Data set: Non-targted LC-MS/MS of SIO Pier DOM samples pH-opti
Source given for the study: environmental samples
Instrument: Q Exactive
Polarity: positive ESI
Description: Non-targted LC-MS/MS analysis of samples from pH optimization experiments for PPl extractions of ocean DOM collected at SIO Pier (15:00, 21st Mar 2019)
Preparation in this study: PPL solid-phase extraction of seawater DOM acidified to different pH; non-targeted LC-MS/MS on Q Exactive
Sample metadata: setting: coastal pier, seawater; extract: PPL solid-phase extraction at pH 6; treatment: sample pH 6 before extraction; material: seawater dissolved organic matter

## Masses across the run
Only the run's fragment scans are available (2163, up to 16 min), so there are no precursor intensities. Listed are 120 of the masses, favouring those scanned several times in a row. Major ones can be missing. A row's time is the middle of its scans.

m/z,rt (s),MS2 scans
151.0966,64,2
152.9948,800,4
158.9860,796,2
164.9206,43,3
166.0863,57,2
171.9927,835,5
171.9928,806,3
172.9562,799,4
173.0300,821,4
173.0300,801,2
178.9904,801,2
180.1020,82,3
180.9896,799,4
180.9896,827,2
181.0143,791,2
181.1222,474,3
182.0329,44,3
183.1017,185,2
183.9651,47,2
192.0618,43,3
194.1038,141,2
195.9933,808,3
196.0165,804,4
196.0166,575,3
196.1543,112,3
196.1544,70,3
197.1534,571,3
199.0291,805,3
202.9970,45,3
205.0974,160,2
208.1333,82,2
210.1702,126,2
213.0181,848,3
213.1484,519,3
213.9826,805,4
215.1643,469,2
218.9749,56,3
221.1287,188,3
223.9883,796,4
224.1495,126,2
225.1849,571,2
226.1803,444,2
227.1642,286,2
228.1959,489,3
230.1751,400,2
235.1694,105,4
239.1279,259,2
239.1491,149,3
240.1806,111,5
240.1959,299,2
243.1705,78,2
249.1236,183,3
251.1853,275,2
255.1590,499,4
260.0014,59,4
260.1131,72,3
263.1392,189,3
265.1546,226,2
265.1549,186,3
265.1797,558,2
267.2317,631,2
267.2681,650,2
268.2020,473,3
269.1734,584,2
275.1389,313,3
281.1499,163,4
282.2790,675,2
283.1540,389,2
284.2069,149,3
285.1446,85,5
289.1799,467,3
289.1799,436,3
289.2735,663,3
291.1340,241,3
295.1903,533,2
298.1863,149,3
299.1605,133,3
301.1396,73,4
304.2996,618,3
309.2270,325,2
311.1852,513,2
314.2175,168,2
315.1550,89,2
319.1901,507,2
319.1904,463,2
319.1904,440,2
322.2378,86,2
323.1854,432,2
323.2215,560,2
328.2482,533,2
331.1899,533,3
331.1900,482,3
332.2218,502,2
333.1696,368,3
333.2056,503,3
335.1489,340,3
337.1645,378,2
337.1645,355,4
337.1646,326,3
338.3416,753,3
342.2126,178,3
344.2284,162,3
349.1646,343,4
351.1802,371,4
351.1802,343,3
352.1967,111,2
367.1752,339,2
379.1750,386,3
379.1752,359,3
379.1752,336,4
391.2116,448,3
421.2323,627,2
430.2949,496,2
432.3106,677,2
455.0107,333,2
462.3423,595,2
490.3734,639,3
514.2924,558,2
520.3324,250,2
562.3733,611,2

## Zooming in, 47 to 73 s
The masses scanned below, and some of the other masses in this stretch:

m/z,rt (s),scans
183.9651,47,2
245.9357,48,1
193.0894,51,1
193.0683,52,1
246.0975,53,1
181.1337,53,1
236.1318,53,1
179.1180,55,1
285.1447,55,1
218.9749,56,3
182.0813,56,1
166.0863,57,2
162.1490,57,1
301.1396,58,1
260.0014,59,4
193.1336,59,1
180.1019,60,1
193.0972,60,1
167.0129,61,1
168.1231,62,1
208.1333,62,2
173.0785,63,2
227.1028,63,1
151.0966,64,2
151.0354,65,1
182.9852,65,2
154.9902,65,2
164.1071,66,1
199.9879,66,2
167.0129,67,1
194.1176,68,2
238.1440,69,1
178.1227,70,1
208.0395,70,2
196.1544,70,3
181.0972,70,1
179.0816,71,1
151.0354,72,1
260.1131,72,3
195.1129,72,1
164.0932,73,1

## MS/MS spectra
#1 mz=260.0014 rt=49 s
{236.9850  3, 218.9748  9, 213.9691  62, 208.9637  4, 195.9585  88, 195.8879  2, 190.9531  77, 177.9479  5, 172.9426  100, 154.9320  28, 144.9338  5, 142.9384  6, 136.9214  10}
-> Likely inorganic or metal-containing ion.

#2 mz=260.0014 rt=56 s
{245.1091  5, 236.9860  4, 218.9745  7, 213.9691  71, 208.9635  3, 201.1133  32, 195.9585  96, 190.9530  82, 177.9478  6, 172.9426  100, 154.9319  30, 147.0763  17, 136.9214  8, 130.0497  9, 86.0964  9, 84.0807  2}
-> Likely inorganic or metal-containing ion.

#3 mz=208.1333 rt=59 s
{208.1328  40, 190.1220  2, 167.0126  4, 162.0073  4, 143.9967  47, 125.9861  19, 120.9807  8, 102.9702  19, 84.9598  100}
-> Best ion formula, uncertain: C12H18NO2+. This spectrum alone may not be enough to confirm it. Some main peaks are unassigned, so the spectrum may be mixed.

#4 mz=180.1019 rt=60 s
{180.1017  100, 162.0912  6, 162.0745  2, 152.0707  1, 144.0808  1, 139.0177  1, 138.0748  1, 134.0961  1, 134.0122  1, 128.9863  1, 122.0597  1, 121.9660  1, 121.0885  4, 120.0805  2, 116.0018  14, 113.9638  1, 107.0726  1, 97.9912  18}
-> Best ion formula, uncertain: C10H14NO2+.

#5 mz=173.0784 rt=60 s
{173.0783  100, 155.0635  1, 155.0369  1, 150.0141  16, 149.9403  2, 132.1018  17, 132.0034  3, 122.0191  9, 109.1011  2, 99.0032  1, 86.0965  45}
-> No annotation.

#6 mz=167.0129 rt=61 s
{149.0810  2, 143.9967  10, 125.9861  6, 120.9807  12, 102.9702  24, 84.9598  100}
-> Likely inorganic or metal-containing ion.

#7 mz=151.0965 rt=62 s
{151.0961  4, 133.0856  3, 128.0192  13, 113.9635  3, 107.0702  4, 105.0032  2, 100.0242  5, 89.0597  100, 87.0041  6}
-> [M+H]+ of C6H14O4, probably Triethylene glycol, OCCOCCOCCO. Class: Organooxygen compounds.
Structure candidates for C6H14O4 [M+H]+, most likely first:
  Triethylene glycol, OCCOCCOCCO, p=0.79
  not listed, p=0.21
Peak formulas, by exact mass:
  89.0597 C4H9O2+ (C2H6O2 lost)
  107.0702 C4H11O3+ (C2H4O lost)
  151.0961 C6H15O4+ precursor

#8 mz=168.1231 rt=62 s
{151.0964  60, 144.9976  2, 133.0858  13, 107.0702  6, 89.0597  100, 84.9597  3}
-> Appears at about the same time as scan 7, and together they fit one molecule, C6H14O4, as [M+H]+ there and [M+NH4]+ here. [M+NH4]+ of C6H14O4, probably Triethylene glycol, OCCOCCOCCO. Class: Organooxygen compounds.
Structure candidates for C6H14O4 [M+NH4]+, most likely first:
  Triethylene glycol, OCCOCCOCCO, p=0.80
  not listed, p=0.20
Peak formulas, by exact mass:
  89.0597 C4H9O2+
  107.0702 C4H11O3+ (C2H7NO lost)
  133.0858 C6H13O3+ (H2O + NH3 lost)
  151.0964 C6H15O4+ (NH3 lost)

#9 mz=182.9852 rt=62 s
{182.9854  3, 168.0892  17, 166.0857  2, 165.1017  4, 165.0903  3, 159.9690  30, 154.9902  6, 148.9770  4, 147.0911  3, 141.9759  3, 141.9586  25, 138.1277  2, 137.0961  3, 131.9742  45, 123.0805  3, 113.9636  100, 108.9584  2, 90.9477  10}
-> Likely inorganic or metal-containing ion. A better scan would help confirm this.

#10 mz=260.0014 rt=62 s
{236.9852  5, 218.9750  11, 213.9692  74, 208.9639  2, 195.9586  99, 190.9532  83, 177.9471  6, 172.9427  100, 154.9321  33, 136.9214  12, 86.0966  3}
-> Likely inorganic or metal-containing ion.

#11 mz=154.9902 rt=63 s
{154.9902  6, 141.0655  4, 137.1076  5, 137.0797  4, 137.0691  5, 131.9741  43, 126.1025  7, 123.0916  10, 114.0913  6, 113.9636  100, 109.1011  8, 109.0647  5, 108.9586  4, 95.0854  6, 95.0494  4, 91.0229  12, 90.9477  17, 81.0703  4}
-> Reads as iron adduct ion (FeC4H7N2O+).

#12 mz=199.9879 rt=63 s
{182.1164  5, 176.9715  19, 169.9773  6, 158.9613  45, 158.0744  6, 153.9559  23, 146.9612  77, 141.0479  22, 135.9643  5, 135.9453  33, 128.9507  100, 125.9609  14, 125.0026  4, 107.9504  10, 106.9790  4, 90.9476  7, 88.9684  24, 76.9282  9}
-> Likely inorganic or metal-containing ion.

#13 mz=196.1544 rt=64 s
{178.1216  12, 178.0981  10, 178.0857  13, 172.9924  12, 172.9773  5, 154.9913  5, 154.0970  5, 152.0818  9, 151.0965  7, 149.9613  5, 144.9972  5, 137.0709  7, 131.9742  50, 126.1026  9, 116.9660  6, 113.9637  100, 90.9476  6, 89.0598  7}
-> Best ion formula, uncertain: C8H22NO4+. This spectrum alone may not be enough to confirm it. Some main peaks are unassigned, so the spectrum may be mixed.

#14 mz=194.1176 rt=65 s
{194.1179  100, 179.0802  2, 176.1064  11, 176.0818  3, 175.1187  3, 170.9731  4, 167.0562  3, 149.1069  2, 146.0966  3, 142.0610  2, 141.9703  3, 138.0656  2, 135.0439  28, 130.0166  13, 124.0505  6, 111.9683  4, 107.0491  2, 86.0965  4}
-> Ion C11H16NO2+, likely [M+H]+ of C11H15NO2; structure open.
Peak formulas, by exact mass:
  86.0965 C5H12N+ (C6H4O2 lost)
  107.0491 C7H7O+ (C4H9NO lost)
  135.0439 C8H7O2+ (C3H9N lost)
  146.0966 C10H12N+ (CH4O2 lost)
  176.1064 C11H14NO+ (H2O lost)
  194.1179 C11H16NO2+ precursor

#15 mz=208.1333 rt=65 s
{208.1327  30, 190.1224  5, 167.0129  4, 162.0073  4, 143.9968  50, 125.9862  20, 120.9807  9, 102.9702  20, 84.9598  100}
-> Best ion formula, uncertain: C12H18NO2+. This spectrum alone may not be enough to confirm it. Some main peaks are unassigned, so the spectrum may be mixed.

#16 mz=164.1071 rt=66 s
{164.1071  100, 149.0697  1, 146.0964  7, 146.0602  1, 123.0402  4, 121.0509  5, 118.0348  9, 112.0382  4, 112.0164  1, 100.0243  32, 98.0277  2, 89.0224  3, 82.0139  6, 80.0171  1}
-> Ion C10H14NO+, likely [M+H]+ of C10H13NO; structure open.

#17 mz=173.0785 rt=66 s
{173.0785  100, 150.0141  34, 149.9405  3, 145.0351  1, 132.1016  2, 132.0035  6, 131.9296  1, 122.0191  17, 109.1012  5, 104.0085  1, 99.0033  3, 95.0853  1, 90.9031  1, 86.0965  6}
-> Not annotated.

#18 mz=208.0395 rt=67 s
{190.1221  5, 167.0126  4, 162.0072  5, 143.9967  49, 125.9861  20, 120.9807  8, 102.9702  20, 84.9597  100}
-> Reads as calcium adduct ion (CaC7H10N3O2+).

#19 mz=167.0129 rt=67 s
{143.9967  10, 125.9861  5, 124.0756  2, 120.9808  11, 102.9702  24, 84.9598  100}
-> Likely inorganic or metal-containing ion.

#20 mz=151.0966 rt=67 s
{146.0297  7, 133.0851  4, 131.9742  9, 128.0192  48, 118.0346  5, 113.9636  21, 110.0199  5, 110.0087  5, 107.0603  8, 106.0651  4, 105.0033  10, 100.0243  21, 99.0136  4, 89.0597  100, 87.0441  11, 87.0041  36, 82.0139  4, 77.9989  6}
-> [M+H]+ of C6H14O4, probably Triethylene glycol, OCCOCCOCCO.

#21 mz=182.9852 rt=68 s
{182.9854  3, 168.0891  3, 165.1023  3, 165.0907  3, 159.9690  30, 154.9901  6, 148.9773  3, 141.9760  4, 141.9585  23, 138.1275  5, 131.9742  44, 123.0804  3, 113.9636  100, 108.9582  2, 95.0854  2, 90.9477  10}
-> Likely inorganic or metal-containing ion. A better scan would help confirm this.

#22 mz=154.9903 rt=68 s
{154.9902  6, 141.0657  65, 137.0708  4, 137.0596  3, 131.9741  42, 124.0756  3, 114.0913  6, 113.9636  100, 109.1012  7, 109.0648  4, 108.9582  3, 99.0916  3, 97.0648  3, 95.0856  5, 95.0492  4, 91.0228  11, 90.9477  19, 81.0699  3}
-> Reads as iron adduct ion (FeC4H7N2O+).

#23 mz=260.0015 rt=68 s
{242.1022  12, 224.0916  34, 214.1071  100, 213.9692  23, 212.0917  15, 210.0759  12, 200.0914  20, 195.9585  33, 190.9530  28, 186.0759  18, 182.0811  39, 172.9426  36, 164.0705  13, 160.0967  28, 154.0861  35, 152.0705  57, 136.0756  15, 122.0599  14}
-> Likely inorganic or metal-containing ion. A better scan would help confirm this.

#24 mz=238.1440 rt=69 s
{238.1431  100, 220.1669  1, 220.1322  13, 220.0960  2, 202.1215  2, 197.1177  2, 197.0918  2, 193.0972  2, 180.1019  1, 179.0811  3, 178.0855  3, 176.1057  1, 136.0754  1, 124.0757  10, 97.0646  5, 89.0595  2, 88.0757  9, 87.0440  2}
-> Ion C13H20NO3+, likely [M+H]+ of C13H19NO3; structure open.
Structure candidates for C13H19NO3 [M+H]+, most likely first:
  6-(3-hydroxy-N-methylanilino)hexanoic acid, CN(CCCCCC(=O)O)c1cccc(O)c1, p=0.07
  6-(4-methoxyanilino)hexanoic acid, COc1ccc(NCCCCCC(=O)O)cc1, p=0.07
  not listed, p=0.86
Peak formulas, by exact mass:
  87.0440 C4H7O2+ (C9H13NO lost)
  88.0757 C4H10NO+ (C9H10O2 lost)
  97.0646 C6H9O+ (C7H11NO2 lost)
  124.0757 C7H10NO+ (C6H10O2 lost)
  136.0754 C8H10NO+ (C5H10O2 lost)
  178.0855 C10H12NO2+ (C3H8O lost)
  180.1019 C10H14NO2+ (C3H6O lost)
  197.1177 C11H17O3+ (C2H3N lost)
  202.1215 C13H16NO+ (2 H2O lost)
  220.1322 C13H18NO2+ (H2O lost)
  238.1431 C13H20NO3+ precursor

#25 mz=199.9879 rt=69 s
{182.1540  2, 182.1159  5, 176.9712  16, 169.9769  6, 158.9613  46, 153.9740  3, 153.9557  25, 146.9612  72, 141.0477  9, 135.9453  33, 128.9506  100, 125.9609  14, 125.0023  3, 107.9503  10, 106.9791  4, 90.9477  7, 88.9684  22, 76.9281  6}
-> Likely inorganic or metal-containing ion.

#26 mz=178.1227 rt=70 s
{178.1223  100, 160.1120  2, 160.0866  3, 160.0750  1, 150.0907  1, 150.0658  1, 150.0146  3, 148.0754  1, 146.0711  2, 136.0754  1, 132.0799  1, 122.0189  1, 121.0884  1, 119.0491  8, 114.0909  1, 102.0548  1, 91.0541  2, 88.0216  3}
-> Ion C11H16NO+, likely [M+H]+ of C11H15NO; structure open.
Peak formulas, by exact mass:
  91.0541 C7H7+ (C4H9NO lost)
  114.0909 C6H12NO+ (C5H4 lost)
  119.0491 C8H7O+ (C3H9N lost)
  121.0884 C8H11N+•
  132.0799 C9H10N+ (C2H6O lost)
  136.0754 C8H10NO+ (C3H6 lost)
  148.0754 C9H10NO+ (C2H6 lost)
  150.0907 C9H12NO+ (C2H4 lost)
  160.1120 C11H14N+ (H2O lost)
  178.1223 C11H16NO+ precursor

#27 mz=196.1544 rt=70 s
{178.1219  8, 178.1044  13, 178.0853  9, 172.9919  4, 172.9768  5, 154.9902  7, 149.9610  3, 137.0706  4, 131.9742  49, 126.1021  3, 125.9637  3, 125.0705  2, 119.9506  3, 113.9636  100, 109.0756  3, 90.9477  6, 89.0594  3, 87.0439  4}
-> Likely inorganic or metal-containing ion.

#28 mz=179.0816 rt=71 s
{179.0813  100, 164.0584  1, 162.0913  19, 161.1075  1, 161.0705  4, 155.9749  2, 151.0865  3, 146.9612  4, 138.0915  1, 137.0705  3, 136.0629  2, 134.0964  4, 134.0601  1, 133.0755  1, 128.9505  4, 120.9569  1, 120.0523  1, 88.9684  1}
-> Best ion formula, uncertain: C9H11N2O2+.

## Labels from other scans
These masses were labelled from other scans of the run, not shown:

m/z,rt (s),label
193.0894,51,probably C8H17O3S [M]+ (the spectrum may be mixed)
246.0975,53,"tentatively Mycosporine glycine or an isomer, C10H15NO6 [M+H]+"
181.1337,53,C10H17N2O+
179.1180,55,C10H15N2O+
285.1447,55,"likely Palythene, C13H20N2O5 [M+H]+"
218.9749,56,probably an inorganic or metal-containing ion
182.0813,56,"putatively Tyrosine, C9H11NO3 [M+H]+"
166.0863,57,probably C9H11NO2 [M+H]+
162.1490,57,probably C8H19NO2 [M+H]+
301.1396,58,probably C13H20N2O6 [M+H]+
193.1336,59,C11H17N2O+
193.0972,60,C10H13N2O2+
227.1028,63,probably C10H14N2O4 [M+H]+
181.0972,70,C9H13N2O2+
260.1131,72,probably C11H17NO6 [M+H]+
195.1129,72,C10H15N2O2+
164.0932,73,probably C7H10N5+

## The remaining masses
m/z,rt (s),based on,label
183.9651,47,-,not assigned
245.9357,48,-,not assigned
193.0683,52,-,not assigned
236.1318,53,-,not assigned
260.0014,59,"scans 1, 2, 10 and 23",probably an inorganic or metal-containing ion
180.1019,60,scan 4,tentatively C10H14NO2+
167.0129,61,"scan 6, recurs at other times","probably an inorganic or metal-containing ion (perhaps background, or a peak's tail)"
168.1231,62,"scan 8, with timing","probably [M+NH4]+ of the molecule that gives 151.0966 (likely Triethylene glycol), usually a lab contaminant"
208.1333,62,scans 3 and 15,tentatively C12H18NO2+ (the spectrum may be mixed)
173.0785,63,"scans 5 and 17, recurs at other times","not assigned (perhaps background, or a peak's tail)"
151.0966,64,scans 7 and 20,"likely Triethylene glycol, C6H14O4 [M+H]+, usually a lab contaminant"
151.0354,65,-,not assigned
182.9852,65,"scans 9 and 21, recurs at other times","probably an inorganic or metal-containing ion (perhaps background, or a peak's tail)"
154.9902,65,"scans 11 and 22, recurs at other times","probably an iron adduct ion (perhaps background, or a peak's tail)"
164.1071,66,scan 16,probably C10H13NO [M+H]+
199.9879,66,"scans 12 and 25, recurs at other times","probably an inorganic or metal-containing ion (perhaps background, or a peak's tail)"
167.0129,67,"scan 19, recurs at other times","probably an inorganic or metal-containing ion (perhaps background, or a peak's tail)"
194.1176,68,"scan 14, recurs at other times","probably C11H15NO2 [M+H]+ (perhaps background, or a peak's tail)"
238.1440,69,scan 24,probably C13H19NO3 [M+H]+
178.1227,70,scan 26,probably C11H15NO [M+H]+
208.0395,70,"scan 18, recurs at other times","probably a calcium adduct ion (perhaps background, or a peak's tail)"
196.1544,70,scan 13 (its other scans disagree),tentatively C8H22NO4+ (the spectrum may be mixed)
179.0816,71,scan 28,tentatively C9H11N2O2+
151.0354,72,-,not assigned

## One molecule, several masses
- At 64 s, 2 masses probably come from one molecule, likely Triethylene glycol (C6H14O4), usually a lab contaminant: 151.0966 [M+H]+ and 168.1231 [M+NH4]+.